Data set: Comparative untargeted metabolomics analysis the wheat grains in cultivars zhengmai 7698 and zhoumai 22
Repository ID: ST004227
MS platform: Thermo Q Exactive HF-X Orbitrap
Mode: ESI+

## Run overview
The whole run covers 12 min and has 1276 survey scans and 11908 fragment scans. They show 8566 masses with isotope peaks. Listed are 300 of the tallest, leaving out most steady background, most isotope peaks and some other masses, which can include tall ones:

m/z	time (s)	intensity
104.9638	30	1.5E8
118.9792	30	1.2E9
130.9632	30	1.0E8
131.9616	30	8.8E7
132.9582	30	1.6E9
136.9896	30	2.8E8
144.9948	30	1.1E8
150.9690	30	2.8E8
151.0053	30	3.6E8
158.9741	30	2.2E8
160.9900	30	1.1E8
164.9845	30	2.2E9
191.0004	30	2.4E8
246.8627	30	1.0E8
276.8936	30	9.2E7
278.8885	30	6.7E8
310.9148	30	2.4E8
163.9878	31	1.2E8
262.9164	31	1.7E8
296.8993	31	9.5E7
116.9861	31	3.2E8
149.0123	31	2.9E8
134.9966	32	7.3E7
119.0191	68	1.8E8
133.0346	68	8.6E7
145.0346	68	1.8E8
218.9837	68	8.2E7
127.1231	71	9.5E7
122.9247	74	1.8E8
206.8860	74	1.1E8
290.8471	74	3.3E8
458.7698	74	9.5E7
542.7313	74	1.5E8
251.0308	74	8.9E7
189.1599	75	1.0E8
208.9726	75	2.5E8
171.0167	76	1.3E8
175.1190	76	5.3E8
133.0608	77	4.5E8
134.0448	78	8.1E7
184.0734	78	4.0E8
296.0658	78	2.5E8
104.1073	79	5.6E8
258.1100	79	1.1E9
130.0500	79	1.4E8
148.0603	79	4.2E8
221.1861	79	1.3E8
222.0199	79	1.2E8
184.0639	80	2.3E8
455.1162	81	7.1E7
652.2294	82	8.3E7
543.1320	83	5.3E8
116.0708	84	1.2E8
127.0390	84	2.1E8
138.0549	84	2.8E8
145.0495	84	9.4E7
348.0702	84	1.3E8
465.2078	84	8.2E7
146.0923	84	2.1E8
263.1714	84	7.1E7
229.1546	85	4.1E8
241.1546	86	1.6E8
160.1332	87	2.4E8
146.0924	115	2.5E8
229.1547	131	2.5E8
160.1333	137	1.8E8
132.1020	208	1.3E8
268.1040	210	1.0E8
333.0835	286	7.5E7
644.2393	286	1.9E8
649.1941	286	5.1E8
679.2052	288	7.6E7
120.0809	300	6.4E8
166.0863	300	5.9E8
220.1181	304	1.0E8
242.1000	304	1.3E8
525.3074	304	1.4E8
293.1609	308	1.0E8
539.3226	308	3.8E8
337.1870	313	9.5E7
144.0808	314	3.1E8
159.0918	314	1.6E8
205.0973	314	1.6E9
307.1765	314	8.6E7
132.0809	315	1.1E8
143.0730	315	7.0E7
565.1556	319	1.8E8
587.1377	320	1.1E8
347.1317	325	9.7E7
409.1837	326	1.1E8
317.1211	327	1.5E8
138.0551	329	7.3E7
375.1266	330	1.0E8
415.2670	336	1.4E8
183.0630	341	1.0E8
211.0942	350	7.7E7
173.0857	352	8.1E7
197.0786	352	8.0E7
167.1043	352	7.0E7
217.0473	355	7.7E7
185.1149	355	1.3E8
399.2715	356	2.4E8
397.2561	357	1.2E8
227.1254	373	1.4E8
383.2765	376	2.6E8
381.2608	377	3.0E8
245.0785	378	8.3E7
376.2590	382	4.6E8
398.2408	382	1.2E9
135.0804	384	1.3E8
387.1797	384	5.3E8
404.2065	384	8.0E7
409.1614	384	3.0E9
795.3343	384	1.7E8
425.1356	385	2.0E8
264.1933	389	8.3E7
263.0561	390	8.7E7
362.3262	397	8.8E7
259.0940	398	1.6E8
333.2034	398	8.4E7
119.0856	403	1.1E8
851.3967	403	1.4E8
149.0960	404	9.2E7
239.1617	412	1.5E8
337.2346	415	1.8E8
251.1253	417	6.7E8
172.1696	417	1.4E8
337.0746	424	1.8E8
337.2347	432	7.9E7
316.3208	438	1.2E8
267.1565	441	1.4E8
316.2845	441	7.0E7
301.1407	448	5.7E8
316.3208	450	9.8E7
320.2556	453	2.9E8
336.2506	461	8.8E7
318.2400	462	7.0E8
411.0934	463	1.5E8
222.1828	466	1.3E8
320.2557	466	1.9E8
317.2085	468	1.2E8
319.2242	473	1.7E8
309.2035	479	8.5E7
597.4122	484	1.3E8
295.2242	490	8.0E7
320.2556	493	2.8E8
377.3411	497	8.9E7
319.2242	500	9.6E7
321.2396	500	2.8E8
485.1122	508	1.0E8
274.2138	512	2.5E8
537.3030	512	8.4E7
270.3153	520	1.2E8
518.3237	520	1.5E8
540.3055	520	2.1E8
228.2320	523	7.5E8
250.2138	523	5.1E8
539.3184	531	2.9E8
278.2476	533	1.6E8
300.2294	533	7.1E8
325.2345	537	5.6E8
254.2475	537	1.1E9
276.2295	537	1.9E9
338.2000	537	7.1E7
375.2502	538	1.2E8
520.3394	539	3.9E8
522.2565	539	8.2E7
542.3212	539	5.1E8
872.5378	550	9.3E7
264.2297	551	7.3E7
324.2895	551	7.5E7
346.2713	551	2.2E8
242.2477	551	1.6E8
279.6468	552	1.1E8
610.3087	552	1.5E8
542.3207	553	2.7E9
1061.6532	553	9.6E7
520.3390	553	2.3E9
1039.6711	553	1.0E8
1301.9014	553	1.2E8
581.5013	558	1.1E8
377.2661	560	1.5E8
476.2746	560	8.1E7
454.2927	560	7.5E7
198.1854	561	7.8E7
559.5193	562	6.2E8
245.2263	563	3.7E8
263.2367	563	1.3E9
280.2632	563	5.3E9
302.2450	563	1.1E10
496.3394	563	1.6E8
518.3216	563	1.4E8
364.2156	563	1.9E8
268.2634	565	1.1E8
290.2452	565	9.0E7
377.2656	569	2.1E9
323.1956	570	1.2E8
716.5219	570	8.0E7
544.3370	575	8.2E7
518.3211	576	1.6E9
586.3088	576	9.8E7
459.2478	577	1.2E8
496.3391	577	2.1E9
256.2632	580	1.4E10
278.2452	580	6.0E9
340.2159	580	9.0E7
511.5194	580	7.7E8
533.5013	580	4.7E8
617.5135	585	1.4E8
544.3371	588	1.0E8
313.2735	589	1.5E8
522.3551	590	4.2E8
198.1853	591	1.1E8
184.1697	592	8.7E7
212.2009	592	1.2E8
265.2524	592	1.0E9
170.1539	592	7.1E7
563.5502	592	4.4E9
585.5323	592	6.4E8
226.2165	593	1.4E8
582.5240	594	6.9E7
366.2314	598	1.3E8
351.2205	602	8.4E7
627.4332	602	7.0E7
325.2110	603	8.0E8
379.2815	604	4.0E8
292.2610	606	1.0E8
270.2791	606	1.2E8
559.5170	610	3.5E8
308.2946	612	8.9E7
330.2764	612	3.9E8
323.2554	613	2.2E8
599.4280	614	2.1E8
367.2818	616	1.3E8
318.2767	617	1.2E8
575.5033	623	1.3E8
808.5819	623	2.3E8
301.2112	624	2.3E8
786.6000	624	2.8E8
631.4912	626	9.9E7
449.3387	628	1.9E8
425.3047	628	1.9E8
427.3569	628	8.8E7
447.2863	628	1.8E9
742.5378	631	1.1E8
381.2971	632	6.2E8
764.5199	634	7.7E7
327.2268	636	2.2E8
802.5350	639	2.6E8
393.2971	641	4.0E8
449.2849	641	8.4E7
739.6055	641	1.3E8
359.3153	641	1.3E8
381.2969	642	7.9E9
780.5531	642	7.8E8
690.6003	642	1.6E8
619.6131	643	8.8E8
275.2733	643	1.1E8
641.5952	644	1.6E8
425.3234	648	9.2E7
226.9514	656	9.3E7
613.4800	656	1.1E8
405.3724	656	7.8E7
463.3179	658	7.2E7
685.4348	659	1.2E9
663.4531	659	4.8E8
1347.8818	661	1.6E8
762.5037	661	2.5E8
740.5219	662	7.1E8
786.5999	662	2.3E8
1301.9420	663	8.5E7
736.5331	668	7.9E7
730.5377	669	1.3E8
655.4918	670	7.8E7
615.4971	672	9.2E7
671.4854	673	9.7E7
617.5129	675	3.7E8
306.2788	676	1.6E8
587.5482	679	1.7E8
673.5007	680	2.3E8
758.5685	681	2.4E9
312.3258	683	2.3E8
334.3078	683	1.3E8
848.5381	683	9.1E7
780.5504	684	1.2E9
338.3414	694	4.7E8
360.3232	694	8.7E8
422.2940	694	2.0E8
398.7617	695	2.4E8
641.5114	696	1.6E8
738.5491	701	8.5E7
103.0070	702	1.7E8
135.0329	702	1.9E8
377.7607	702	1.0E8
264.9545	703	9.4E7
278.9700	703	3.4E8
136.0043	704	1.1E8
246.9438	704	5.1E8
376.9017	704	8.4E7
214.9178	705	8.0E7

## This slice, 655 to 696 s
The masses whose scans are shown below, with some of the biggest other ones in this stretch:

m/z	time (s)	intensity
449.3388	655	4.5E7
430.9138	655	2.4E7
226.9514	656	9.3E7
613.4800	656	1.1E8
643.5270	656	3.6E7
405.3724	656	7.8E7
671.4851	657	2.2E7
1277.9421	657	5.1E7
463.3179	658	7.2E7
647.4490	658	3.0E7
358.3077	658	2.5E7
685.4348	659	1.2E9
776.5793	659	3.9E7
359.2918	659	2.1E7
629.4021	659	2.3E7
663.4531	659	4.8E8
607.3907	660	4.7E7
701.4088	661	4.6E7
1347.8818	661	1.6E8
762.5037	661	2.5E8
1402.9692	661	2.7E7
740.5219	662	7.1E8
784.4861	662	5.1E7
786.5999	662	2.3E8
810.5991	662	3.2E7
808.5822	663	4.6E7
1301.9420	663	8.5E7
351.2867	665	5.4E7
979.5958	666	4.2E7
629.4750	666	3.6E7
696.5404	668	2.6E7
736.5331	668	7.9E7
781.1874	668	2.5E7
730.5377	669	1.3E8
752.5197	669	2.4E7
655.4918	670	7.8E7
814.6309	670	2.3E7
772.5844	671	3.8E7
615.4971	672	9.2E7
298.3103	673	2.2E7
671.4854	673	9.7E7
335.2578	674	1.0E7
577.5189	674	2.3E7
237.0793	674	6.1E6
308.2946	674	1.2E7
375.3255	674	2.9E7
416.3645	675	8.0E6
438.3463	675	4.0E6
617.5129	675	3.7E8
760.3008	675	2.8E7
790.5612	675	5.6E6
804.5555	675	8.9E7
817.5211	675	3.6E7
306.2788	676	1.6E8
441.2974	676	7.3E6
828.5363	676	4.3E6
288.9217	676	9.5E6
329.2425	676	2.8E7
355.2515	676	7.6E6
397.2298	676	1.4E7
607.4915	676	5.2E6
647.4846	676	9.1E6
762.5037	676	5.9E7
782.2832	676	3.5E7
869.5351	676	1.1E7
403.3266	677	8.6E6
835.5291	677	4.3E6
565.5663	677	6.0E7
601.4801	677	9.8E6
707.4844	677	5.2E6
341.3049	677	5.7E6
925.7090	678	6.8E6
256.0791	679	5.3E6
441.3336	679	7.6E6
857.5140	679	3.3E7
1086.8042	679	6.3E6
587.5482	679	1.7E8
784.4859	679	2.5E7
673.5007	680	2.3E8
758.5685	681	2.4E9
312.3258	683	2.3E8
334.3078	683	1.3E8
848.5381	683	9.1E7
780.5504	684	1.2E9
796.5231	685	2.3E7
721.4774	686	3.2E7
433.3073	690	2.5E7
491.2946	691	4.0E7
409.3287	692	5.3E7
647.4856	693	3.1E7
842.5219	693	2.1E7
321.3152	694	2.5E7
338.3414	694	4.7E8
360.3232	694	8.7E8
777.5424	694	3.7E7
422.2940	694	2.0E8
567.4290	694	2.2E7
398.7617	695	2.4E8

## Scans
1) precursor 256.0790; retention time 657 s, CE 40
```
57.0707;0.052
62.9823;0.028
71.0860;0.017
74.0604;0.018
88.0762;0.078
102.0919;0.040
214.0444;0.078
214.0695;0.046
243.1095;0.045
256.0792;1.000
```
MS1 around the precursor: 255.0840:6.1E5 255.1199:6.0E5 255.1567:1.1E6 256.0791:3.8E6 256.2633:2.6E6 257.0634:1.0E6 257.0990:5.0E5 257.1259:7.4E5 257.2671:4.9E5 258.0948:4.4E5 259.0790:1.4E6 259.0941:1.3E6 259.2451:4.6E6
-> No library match. Formula candidates: C15H14NOS+, score 0.86; C9H15NNaO6+, score 0.13. The first would be C15H13NOS as [M+H]+. If C15H14NOS+: assigned ions: 214.0695 C13H12NS+, 74.0604 C3H8NO+. Mass differences fit C2H2O to 214.0695.

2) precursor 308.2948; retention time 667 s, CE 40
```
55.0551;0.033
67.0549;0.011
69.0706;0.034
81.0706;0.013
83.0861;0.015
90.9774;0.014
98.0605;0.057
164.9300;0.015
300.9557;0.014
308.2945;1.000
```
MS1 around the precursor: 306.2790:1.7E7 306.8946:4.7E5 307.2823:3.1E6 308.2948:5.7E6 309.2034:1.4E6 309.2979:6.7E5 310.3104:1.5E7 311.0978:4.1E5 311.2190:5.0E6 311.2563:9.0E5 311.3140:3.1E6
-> Ion formula probably C20H38NO+. Estimated probability 0.66.
Peak formulas, by exact mass:
- 308.2945 C20H38NO+ precursor
- 98.0605 C5H8NO+
- 83.0861 C6H11+
- 81.0706 C6H9+
- 69.0706 C5H9+
- 67.0549 C5H7+
- 55.0551 C4H7+

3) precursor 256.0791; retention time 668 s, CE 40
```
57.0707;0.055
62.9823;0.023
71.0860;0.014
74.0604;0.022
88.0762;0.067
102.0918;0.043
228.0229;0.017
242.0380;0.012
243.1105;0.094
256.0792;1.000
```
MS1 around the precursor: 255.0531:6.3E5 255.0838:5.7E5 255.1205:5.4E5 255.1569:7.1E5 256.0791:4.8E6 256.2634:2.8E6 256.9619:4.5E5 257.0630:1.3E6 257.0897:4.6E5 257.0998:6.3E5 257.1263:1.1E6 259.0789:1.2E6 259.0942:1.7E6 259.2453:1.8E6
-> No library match. Formula: undetermined. Low-mass fragments fit 102.0918 C5H12NO+, 88.0762 C4H10NO+, 74.0604 C3H8NO+, 71.0860 C5H11+, 57.0707 C4H9+.

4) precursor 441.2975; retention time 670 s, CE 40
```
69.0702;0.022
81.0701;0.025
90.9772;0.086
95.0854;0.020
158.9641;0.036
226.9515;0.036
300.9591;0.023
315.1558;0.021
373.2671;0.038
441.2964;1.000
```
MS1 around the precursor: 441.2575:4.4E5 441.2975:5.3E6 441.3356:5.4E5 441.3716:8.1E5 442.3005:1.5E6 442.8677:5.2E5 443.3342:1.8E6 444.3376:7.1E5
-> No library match. Formula: undetermined. Low-mass fragments fit 95.0854 C7H11+, 81.0701 C6H9+, 69.0702 C5H9+.

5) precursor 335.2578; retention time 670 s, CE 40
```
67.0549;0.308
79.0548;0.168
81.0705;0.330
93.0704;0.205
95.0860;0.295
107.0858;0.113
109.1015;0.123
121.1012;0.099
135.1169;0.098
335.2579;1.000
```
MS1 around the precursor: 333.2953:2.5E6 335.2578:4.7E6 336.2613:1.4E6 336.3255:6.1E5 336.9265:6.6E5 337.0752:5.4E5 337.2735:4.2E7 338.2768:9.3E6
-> The ion is C21H35O3+. Possibly formed in the source. Estimated probability 1.00.
Peak formulas, by exact mass:
- 335.2579 C21H35O3+ precursor
- 135.1169 C10H15+
- 121.1012 C9H13+
- 109.1015 C8H13+
- 107.0858 C8H11+
- 95.0860 C7H11+
- 93.0704 C7H9+
- 81.0705 C6H9+
- 79.0548 C6H7+
- 67.0549 C5H7+

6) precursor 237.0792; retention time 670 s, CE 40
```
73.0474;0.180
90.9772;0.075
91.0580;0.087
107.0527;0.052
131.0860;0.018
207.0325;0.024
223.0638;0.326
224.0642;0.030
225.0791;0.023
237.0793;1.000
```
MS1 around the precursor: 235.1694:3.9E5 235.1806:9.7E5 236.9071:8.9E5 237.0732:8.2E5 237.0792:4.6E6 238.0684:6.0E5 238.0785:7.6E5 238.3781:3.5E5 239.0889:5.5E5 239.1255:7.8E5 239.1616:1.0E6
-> Likely siloxane background ion. Estimated probability 0.95.

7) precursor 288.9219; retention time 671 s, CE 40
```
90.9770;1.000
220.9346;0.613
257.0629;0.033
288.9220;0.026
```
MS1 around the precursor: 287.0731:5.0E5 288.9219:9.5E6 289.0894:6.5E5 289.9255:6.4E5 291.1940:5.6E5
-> Likely inorganic or metal-containing ion. A better scan would help confirm this. Estimated probability 0.78.

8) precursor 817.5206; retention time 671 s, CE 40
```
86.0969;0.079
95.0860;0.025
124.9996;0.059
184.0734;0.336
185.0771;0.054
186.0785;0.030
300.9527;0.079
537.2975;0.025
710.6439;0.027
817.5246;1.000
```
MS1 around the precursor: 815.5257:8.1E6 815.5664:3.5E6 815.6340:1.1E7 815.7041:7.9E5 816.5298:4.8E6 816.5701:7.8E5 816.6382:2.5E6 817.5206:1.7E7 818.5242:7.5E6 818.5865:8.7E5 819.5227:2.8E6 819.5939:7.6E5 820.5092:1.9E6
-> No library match. Formula: undetermined. Low-mass fragments fit 95.0860 C7H11+, 86.0969 C5H12N+.

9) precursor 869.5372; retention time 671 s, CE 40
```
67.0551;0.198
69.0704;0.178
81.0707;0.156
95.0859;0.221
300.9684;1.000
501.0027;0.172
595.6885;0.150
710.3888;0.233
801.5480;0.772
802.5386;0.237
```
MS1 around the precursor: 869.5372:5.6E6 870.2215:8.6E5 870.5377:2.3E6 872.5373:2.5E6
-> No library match. Formula: undetermined. Low-mass fragments fit 95.0859 C7H11+, 81.0707 C6H9+, 69.0704 C5H9+, 67.0551 C5H7+.

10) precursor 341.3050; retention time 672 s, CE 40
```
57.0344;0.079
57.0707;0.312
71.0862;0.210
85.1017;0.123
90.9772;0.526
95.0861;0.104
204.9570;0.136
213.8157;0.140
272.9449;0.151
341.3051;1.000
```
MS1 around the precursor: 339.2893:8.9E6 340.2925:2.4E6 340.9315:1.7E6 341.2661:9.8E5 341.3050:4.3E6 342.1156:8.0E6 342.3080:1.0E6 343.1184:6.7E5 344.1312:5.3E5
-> The ion is C21H41O3+. Possibly formed in the source. Estimated probability 0.97.
Peak formulas, by exact mass:
- 341.3051 C21H41O3+ precursor
- 95.0861 C7H11+
- 85.1017 C6H13+
- 71.0862 C5H11+
- 57.0707 C4H9+
- 57.0344 C3H5O+

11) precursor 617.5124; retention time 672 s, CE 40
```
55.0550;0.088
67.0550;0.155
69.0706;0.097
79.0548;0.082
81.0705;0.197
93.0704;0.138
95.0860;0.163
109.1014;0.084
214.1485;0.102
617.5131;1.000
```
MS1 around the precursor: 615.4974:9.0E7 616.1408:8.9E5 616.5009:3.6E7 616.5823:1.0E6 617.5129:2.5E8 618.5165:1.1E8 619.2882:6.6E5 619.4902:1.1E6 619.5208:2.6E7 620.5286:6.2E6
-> Ion formula probably C39H69O5+.
Peak formulas, by exact mass:
- 617.5131 C39H69O5+ precursor
- 109.1014 C8H13+
- 95.0860 C7H11+
- 93.0704 C7H9+
- 81.0705 C6H9+
- 79.0548 C6H7+
- 69.0706 C5H9+
- 67.0550 C5H7+
- 55.0550 C4H7+

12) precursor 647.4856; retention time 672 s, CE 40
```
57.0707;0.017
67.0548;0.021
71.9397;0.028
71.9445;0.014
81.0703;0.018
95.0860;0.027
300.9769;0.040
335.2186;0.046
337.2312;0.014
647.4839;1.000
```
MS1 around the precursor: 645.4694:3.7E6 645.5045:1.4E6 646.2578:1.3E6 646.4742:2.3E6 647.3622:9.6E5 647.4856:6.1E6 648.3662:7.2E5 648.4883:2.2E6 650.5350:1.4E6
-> Ion formula probably C37H68NaO7+. Another ion of the same compound would help confirm this. Estimated probability 0.75.
Peak formulas, by exact mass:
- 647.4839 C37H68NaO7+ precursor
- 335.2186 C18H32NaO4+
- 95.0860 C7H11+
- 81.0703 C6H9+
- 67.0548 C5H7+
- 57.0707 C4H9+

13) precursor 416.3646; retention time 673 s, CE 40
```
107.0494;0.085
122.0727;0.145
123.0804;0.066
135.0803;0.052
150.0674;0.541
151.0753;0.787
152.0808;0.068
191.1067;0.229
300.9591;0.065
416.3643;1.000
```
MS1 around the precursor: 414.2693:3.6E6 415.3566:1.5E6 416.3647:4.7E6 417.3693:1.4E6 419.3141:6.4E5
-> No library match. Formula candidates: C24H51NO2P+, score 0.09. Low-mass fragments fit 107.0494 C7H7O+.

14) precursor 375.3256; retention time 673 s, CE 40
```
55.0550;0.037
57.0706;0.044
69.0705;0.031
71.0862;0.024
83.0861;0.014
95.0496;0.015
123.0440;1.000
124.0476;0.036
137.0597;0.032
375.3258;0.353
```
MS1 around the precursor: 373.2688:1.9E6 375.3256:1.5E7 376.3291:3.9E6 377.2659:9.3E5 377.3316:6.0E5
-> Ion C25H43O2+, likely [M+H]+ of C25H42O2; structure open. Estimated probability 0.70.
Peak formulas, by exact mass:
- 375.3258 C25H43O2+ precursor
- 123.0440 C7H7O2+
- 57.0706 C4H9+
Ranked candidates for C25H42O2 [M+H]+:
- 2-nonadec-1-enylbenzene-1,3-diol, CCCCCCCCCCCCCCCCCC=Cc1c(O)cccc1O (13%)
- 2-nonadecylcyclohexa-2,5-diene-1,4-dione, CCCCCCCCCCCCCCCCCCCC1=CC(=O)C=CC1=O (3%)
- not listed (84%)

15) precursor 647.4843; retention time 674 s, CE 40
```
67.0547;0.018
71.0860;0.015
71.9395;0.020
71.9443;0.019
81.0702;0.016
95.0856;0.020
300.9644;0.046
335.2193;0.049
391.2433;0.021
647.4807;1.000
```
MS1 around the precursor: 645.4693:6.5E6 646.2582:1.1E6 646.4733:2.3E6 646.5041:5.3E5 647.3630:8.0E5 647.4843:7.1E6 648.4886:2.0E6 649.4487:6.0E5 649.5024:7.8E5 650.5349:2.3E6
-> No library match. Formula: undetermined. Low-mass fragments fit 95.0856 C7H11+, 81.0702 C6H9+, 71.0860 C5H11+, 67.0547 C5H7+.

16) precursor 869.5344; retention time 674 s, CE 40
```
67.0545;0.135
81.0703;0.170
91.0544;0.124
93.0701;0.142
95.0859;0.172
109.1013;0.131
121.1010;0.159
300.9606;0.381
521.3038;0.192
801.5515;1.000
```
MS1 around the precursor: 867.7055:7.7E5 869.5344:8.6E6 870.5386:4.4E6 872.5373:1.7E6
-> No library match. Formula: undetermined. Low-mass fragments fit 121.1010 C9H13+, 109.1013 C8H13+, 95.0859 C7H11+, 93.0701 C7H9+, 91.0544 C7H7+, 81.0703 C6H9+, 67.0545 C5H7+.

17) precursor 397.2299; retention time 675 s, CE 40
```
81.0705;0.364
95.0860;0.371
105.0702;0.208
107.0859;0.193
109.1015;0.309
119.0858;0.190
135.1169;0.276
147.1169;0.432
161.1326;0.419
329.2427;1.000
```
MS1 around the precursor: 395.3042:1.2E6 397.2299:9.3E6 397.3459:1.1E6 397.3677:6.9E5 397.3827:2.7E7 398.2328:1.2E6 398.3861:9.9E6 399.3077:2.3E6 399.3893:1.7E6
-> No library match. Formula: undetermined. Low-mass fragments fit 161.1326 C12H17+, 147.1169 C11H15+, 135.1169 C10H15+, 119.0858 C9H11+, 109.1015 C8H13+, 107.0859 C8H11+, 105.0702 C8H9+, 95.0860 C7H11+, 81.0705 C6H9+. The spectrum may be mixed.

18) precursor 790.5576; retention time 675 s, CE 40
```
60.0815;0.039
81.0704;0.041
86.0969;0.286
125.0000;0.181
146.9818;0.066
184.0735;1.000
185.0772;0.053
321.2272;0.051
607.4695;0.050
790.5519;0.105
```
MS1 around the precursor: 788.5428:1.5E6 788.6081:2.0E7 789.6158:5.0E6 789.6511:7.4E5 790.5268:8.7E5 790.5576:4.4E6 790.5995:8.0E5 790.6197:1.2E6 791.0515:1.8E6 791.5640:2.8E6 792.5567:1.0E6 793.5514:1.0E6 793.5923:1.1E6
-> Ion C42H81NO10P+, likely [M+H]+ of C42H80NO10P; structure open. Estimated probability 0.89. The spectrum may be mixed.
Peak formulas, by exact mass:
- 607.4695 C33H68O7P+ (loss of C9H13NO3)
- 321.2272 C16H33O6+
- 184.0735 C5H15NO4P+
- 125.0000 C2H6O4P+
- 86.0969 C5H12N+
- 81.0704 C6H9+

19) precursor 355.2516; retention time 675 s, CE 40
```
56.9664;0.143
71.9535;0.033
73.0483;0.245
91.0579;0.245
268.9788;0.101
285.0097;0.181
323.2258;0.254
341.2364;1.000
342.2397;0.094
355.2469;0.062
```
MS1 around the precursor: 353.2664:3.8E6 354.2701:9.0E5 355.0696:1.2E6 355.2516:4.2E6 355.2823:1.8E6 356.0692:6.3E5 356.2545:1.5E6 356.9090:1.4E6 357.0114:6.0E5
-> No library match. Formula candidates: C19H36N2O2P+, score 0.09. Mass differences fit CH4O to 323.2258.

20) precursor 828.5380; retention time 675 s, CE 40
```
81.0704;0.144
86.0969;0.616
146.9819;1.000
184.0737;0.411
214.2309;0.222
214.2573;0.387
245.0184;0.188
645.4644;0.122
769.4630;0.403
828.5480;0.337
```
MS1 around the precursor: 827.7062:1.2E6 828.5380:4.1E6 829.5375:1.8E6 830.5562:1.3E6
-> Tentatively the lipid PC 34:2;O3 (C42H80NO11P, [M+Na]+). Estimated probability 0.55.
Peak formulas, by exact mass:
- 828.5480 C42H80NNaO11P+ precursor
- 769.4630 C39H71NaO11P+ (loss of C3H9N)
- 245.0184 C7H11NaO6P+
- 146.9819 C2H5NaO4P+
- 86.0969 C5H12N+
- 81.0704 C6H9+

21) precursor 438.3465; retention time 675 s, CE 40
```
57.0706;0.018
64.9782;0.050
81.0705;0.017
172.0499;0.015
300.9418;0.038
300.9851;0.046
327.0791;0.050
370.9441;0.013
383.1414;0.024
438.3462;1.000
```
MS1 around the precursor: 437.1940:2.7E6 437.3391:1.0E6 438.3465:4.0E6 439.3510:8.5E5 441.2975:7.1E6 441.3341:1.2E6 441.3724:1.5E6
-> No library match. Formula: undetermined. Low-mass fragments fit 81.0705 C6H9+, 57.0706 C4H9+.

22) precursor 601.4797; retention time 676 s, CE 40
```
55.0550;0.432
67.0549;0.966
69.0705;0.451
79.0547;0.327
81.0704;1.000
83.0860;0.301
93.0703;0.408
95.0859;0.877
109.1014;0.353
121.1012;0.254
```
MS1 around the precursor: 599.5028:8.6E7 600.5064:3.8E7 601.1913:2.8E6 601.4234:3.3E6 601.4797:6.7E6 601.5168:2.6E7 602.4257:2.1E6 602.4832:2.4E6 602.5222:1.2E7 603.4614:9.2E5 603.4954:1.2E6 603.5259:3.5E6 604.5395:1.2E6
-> Ion formula probably C36H66NaO5+. The spectrum may be mixed.
Peak formulas, by exact mass:
- 121.1012 C9H13+
- 109.1014 C8H13+
- 95.0859 C7H11+
- 93.0703 C7H9+
- 83.0860 C6H11+
- 81.0704 C6H9+
- 79.0547 C6H7+
- 69.0705 C5H9+
- 67.0549 C5H7+
- 55.0550 C4H7+

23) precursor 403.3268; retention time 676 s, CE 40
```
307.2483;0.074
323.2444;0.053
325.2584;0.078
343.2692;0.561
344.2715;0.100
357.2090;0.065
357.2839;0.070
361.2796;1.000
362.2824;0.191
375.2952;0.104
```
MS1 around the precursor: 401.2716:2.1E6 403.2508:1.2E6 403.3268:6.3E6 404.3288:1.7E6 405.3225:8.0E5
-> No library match. Formula: undetermined. Mass differences fit C2H4 to 375.2952, C3H6 to 361.2796.

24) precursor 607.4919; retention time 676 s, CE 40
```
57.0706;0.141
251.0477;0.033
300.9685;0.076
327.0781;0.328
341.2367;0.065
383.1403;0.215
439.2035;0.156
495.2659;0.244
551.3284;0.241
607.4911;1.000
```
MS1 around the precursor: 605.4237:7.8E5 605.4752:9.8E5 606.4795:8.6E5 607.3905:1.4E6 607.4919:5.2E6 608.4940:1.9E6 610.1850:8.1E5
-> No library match. Formula: undetermined. Low-mass fragments fit 57.0706 C4H9+.

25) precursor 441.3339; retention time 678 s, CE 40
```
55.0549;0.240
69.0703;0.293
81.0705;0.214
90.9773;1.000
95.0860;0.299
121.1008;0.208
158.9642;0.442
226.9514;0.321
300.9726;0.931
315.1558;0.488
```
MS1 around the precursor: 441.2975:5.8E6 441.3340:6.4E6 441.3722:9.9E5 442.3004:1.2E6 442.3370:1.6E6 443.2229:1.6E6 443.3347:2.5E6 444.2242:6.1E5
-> The ion is C27H46NaO3+. Another ion of the same compound would help confirm this. The spectrum may be mixed.

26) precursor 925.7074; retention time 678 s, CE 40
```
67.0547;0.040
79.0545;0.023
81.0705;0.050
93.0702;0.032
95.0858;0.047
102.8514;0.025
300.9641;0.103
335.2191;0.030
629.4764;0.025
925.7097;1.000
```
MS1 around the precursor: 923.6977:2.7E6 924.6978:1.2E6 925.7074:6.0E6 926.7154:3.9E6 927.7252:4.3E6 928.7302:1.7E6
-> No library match. Formula: undetermined. Low-mass fragments fit 95.0858 C7H11+, 93.0702 C7H9+, 81.0705 C6H9+, 79.0545 C6H7+, 67.0547 C5H7+.

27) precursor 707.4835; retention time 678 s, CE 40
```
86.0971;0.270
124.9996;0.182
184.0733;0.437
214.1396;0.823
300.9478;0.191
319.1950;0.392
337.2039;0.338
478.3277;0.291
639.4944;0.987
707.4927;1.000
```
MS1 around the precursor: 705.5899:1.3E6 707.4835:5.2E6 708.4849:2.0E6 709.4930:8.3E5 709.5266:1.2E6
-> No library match. Formula: undetermined. Low-mass fragments fit 86.0971 C5H12N+.

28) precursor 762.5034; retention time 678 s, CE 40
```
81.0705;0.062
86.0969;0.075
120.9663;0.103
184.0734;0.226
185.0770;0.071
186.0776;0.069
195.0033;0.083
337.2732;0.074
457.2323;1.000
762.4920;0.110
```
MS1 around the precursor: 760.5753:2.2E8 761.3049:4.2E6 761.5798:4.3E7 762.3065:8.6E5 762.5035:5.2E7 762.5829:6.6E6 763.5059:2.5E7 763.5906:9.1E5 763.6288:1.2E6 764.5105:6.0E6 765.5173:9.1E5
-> Ion formula probably C41H74NNaO8P+. Estimated probability 0.57.
Peak formulas, by exact mass:
- 457.2323 C21H39NaO7P+
- 195.0033 C3H9NaO6P+
- 86.0969 C5H12N+
- 81.0705 C6H9+

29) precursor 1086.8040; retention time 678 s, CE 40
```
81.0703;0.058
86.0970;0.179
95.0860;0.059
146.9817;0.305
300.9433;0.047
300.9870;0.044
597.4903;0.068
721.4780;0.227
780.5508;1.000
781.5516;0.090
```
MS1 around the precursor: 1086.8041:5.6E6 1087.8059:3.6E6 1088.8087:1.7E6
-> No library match. Formula: undetermined. Low-mass fragments fit 95.0860 C7H11+, 86.0970 C5H12N+, 81.0703 C6H9+. Commonly read as 86.0970 (leucine or isoleucine immonium), though other structures fit.

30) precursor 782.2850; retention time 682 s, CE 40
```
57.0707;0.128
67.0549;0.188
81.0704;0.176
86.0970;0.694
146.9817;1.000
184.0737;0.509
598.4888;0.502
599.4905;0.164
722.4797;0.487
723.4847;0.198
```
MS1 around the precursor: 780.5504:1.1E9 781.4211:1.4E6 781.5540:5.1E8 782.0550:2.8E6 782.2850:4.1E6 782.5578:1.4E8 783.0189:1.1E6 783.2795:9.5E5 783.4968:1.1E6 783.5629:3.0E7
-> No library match. Formula: undetermined. Low-mass fragments fit 86.0970 C5H12N+, 81.0704 C6H9+, 67.0549 C5H7+, 57.0707 C4H9+. The spectrum may be mixed.

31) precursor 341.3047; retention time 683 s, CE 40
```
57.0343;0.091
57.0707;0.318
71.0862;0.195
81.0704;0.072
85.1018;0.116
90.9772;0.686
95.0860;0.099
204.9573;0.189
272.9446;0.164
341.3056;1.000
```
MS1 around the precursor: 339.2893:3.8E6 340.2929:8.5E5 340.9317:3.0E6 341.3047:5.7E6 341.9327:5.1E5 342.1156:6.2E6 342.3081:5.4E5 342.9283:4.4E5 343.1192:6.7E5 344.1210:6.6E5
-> The ion is C21H41O3+. Possibly formed in the source.

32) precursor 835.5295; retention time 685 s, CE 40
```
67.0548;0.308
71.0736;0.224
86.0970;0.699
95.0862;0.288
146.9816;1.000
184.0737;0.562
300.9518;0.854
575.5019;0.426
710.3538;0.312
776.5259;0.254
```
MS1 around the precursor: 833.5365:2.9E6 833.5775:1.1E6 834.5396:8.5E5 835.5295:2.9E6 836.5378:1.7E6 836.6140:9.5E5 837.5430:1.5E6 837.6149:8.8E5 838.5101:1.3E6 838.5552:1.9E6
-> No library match. Formula: undetermined. Low-mass fragments fit 95.0862 C7H11+, 86.0970 C5H12N+, 67.0548 C5H7+.

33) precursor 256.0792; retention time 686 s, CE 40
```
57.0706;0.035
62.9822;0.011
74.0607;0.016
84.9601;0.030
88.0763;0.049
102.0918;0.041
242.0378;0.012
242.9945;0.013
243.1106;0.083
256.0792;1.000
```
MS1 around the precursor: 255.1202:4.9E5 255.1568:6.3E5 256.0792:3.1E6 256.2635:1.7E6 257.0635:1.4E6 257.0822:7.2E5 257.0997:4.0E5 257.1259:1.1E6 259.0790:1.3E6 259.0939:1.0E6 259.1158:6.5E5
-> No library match. Formula: undetermined. Low-mass fragments fit 102.0918 C5H12NO+, 88.0763 C4H10NO+, 74.0607 C3H8NO+, 57.0706 C4H9+.

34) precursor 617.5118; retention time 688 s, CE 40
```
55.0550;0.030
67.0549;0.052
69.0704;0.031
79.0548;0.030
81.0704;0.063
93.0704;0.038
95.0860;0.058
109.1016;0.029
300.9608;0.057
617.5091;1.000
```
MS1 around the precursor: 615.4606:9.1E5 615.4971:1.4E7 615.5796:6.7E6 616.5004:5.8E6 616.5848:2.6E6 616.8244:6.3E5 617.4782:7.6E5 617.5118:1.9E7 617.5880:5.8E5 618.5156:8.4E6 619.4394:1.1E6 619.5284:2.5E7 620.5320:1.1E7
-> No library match. Formula: undetermined. Low-mass fragments fit 109.1016 C8H13+, 95.0860 C7H11+, 93.0704 C7H9+, 81.0704 C6H9+, 79.0548 C6H7+, 69.0704 C5H9+, 67.0549 C5H7+, 55.0550 C4H7+.

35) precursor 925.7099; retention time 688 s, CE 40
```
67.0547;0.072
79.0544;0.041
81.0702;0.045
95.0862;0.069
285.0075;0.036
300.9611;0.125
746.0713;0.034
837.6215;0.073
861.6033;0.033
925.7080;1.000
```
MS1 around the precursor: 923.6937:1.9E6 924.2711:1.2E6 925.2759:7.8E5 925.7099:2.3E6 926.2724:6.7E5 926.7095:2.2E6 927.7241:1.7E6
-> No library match. Formula: undetermined. Low-mass fragments fit 95.0862 C7H11+, 81.0702 C6H9+, 79.0544 C6H7+, 67.0547 C5H7+.

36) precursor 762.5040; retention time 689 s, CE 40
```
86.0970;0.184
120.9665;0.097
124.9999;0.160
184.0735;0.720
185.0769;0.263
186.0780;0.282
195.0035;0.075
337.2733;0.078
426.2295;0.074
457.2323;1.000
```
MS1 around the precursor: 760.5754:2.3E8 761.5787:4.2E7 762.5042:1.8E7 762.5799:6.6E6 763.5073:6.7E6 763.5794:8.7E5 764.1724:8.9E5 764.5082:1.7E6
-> Ion formula probably C41H74NNaO8P+. Estimated probability 0.57.
Peak formulas, by exact mass:
- 457.2323 C21H39NaO7P+
- 195.0035 C3H9NaO6P+
- 86.0970 C5H12N+

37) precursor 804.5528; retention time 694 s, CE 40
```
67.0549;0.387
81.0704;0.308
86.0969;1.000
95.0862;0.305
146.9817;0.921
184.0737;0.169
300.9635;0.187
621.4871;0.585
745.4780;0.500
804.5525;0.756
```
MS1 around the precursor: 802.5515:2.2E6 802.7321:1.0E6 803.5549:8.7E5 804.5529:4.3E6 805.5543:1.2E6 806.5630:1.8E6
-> Tentatively the lipid PC 36:4 (C44H80NO8P, [M+Na]+). Estimated probability 0.58.
Peak formulas, by exact mass:
- 804.5525 C44H80NNaO8P+ precursor
- 745.4780 C41H71NaO8P+ (loss of C3H9N)
- 146.9817 C2H5NaO4P+
- 95.0862 C7H11+
- 86.0969 C5H12N+
- 81.0704 C6H9+
- 67.0549 C5H7+

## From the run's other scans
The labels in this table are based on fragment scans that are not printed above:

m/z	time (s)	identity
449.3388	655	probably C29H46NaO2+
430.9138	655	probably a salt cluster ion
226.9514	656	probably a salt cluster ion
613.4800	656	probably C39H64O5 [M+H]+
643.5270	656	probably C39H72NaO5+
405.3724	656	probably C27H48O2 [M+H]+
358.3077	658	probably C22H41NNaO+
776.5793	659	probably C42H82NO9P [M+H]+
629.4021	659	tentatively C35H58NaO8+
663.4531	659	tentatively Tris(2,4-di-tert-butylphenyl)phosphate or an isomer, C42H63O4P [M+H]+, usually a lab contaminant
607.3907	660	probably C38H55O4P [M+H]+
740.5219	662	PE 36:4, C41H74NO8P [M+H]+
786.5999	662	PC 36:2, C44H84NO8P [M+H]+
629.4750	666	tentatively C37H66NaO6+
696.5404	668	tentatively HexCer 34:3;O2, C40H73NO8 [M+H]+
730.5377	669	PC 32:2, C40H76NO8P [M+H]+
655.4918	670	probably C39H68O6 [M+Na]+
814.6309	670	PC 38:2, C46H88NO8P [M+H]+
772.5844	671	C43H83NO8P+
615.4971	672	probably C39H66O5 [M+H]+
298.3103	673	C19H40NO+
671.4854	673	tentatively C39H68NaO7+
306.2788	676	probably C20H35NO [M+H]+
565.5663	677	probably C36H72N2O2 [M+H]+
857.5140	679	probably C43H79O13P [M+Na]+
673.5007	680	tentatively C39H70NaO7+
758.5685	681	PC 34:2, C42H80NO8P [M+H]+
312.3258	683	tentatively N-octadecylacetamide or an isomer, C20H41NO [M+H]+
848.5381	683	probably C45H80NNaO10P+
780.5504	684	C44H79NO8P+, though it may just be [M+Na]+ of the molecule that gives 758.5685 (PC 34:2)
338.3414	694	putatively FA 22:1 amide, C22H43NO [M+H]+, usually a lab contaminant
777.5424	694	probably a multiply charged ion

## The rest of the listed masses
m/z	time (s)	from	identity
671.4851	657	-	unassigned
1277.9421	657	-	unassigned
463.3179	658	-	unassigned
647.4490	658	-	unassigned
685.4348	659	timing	probably [M+Na]+ of the molecule that gives 663.4531 (tentatively Tris(2,4-di-tert-butylphenyl)phosphate or an isomer), usually a lab contaminant
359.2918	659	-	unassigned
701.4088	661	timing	probably [M+K]+ of the molecule that gives 663.4531 (tentatively Tris(2,4-di-tert-butylphenyl)phosphate or an isomer), usually a lab contaminant
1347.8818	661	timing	probably [2M+Na]+ of the molecule that gives 663.4531 (tentatively Tris(2,4-di-tert-butylphenyl)phosphate or an isomer), usually a lab contaminant
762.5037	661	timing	probably [M+Na]+ of the molecule that gives 740.5219 (PE 36:4)
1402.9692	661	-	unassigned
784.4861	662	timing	probably [M+2Na-H]+ of the molecule that gives 740.5219 (PE 36:4)
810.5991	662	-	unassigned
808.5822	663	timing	probably [M+Na]+ of the molecule that gives 786.5999 (PC 36:2)
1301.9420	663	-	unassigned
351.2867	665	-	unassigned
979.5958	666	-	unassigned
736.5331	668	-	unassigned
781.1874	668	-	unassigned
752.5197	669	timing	probably [M+Na]+ of the molecule that gives 730.5377 (PC 32:2)
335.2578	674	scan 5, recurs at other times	C21H35O3+ (perhaps background, or a peak's tail)
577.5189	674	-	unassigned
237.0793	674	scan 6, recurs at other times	probably a siloxane background ion (perhaps background, or a peak's tail)
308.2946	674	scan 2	tentatively C20H38NO+
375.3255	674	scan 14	probably C25H42O2 [M+H]+
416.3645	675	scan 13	unassigned
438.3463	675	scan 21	unassigned
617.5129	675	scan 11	tentatively C39H69O5+
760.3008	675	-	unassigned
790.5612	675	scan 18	probably C42H80NO10P [M+H]+ (the spectrum may be mixed)
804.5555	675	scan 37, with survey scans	probably an isotope peak of 801.5475, and not the ion that its scan alone suggests
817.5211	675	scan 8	unassigned
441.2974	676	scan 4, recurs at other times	unassigned (perhaps background, or a peak's tail)
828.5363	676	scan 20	tentatively PC 34:2;O3, C42H80NO11P [M+Na]+
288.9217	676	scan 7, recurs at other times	probably an inorganic or metal-containing ion (perhaps background, or a peak's tail)
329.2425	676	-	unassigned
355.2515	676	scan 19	unassigned
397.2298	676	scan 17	unassigned
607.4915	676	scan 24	unassigned
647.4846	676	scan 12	tentatively C37H68NaO7+
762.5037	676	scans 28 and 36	tentatively C41H74NNaO8P+
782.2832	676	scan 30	unassigned
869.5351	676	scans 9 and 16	unassigned
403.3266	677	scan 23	unassigned
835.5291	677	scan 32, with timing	probably [M+H]+ of the molecule that gives 857.5140 (C43H79O13P)
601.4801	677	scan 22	tentatively C36H66NaO5+ (the spectrum may be mixed)
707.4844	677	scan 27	unassigned
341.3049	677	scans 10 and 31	C21H41O3+
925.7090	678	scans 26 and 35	unassigned
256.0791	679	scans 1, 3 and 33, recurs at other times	unassigned (perhaps background, or a peak's tail)
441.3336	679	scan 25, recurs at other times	probably C27H46NaO3+ (the spectrum may be mixed) (perhaps background, or a peak's tail)
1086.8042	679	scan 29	unassigned
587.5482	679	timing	probably [M+Na]+ of the molecule that gives 565.5663 (C36H72N2O2)
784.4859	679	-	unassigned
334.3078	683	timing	probably [M+Na]+ of the molecule that gives 312.3258 (tentatively N-octadecylacetamide or an isomer)
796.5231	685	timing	probably [M+K]+ of the molecule that gives 758.5685 (PC 34:2)
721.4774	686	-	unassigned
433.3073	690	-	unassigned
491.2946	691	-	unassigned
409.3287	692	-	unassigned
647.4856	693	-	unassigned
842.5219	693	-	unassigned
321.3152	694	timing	probably [M+H-NH3]+ of the molecule that gives 338.3414 (putatively FA 22:1 amide), usually a lab contaminant
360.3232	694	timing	probably [M+Na]+ of the molecule that gives 338.3414 (putatively FA 22:1 amide), usually a lab contaminant
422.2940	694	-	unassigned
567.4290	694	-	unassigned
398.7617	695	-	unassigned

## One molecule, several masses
- At 659 s, 4 masses probably come from one molecule, tentatively Tris(2,4-di-tert-butylphenyl)phosphate or an isomer (C42H63O4P), usually a lab contaminant: 663.4531 [M+H]+, 685.4348 [M+Na]+, 701.4088 [M+K]+ and 1347.8818 [2M+Na]+.
- At 662 s, 3 masses probably come from one molecule, PE 36:4 (C41H74NO8P): 740.5219 [M+H]+, 762.5037 [M+Na]+ and 784.4861 [M+2Na-H]+.
- At 662 s, 2 masses probably come from one molecule, PC 36:2 (C44H84NO8P): 786.5999 [M+H]+ and 808.5822 [M+Na]+.
- At 669 s, 2 masses probably come from one molecule, PC 32:2 (C40H76NO8P): 730.5377 [M+H]+ and 752.5197 [M+Na]+.
- At 677 s, 2 masses probably come from one molecule, C36H72N2O2: 565.5663 [M+H]+ and 587.5482 [M+Na]+.
- At 679 s, 2 masses probably come from one molecule, C43H79O13P: 857.5140 [M+Na]+ and 835.5291 [M+H]+.
- At 681 s, 2 masses probably come from one molecule, PC 34:2 (C42H80NO8P): 758.5685 [M+H]+ and 796.5231 [M+K]+.
- At 683 s, 2 masses probably come from one molecule, tentatively N-octadecylacetamide or an isomer (C20H41NO): 312.3258 [M+H]+ and 334.3078 [M+Na]+.
- At 694 s, 3 masses probably come from one molecule, putatively FA 22:1 amide (C22H43NO), usually a lab contaminant: 338.3414 [M+H]+, 360.3232 [M+Na]+ and 321.3152 [M+H-NH3]+.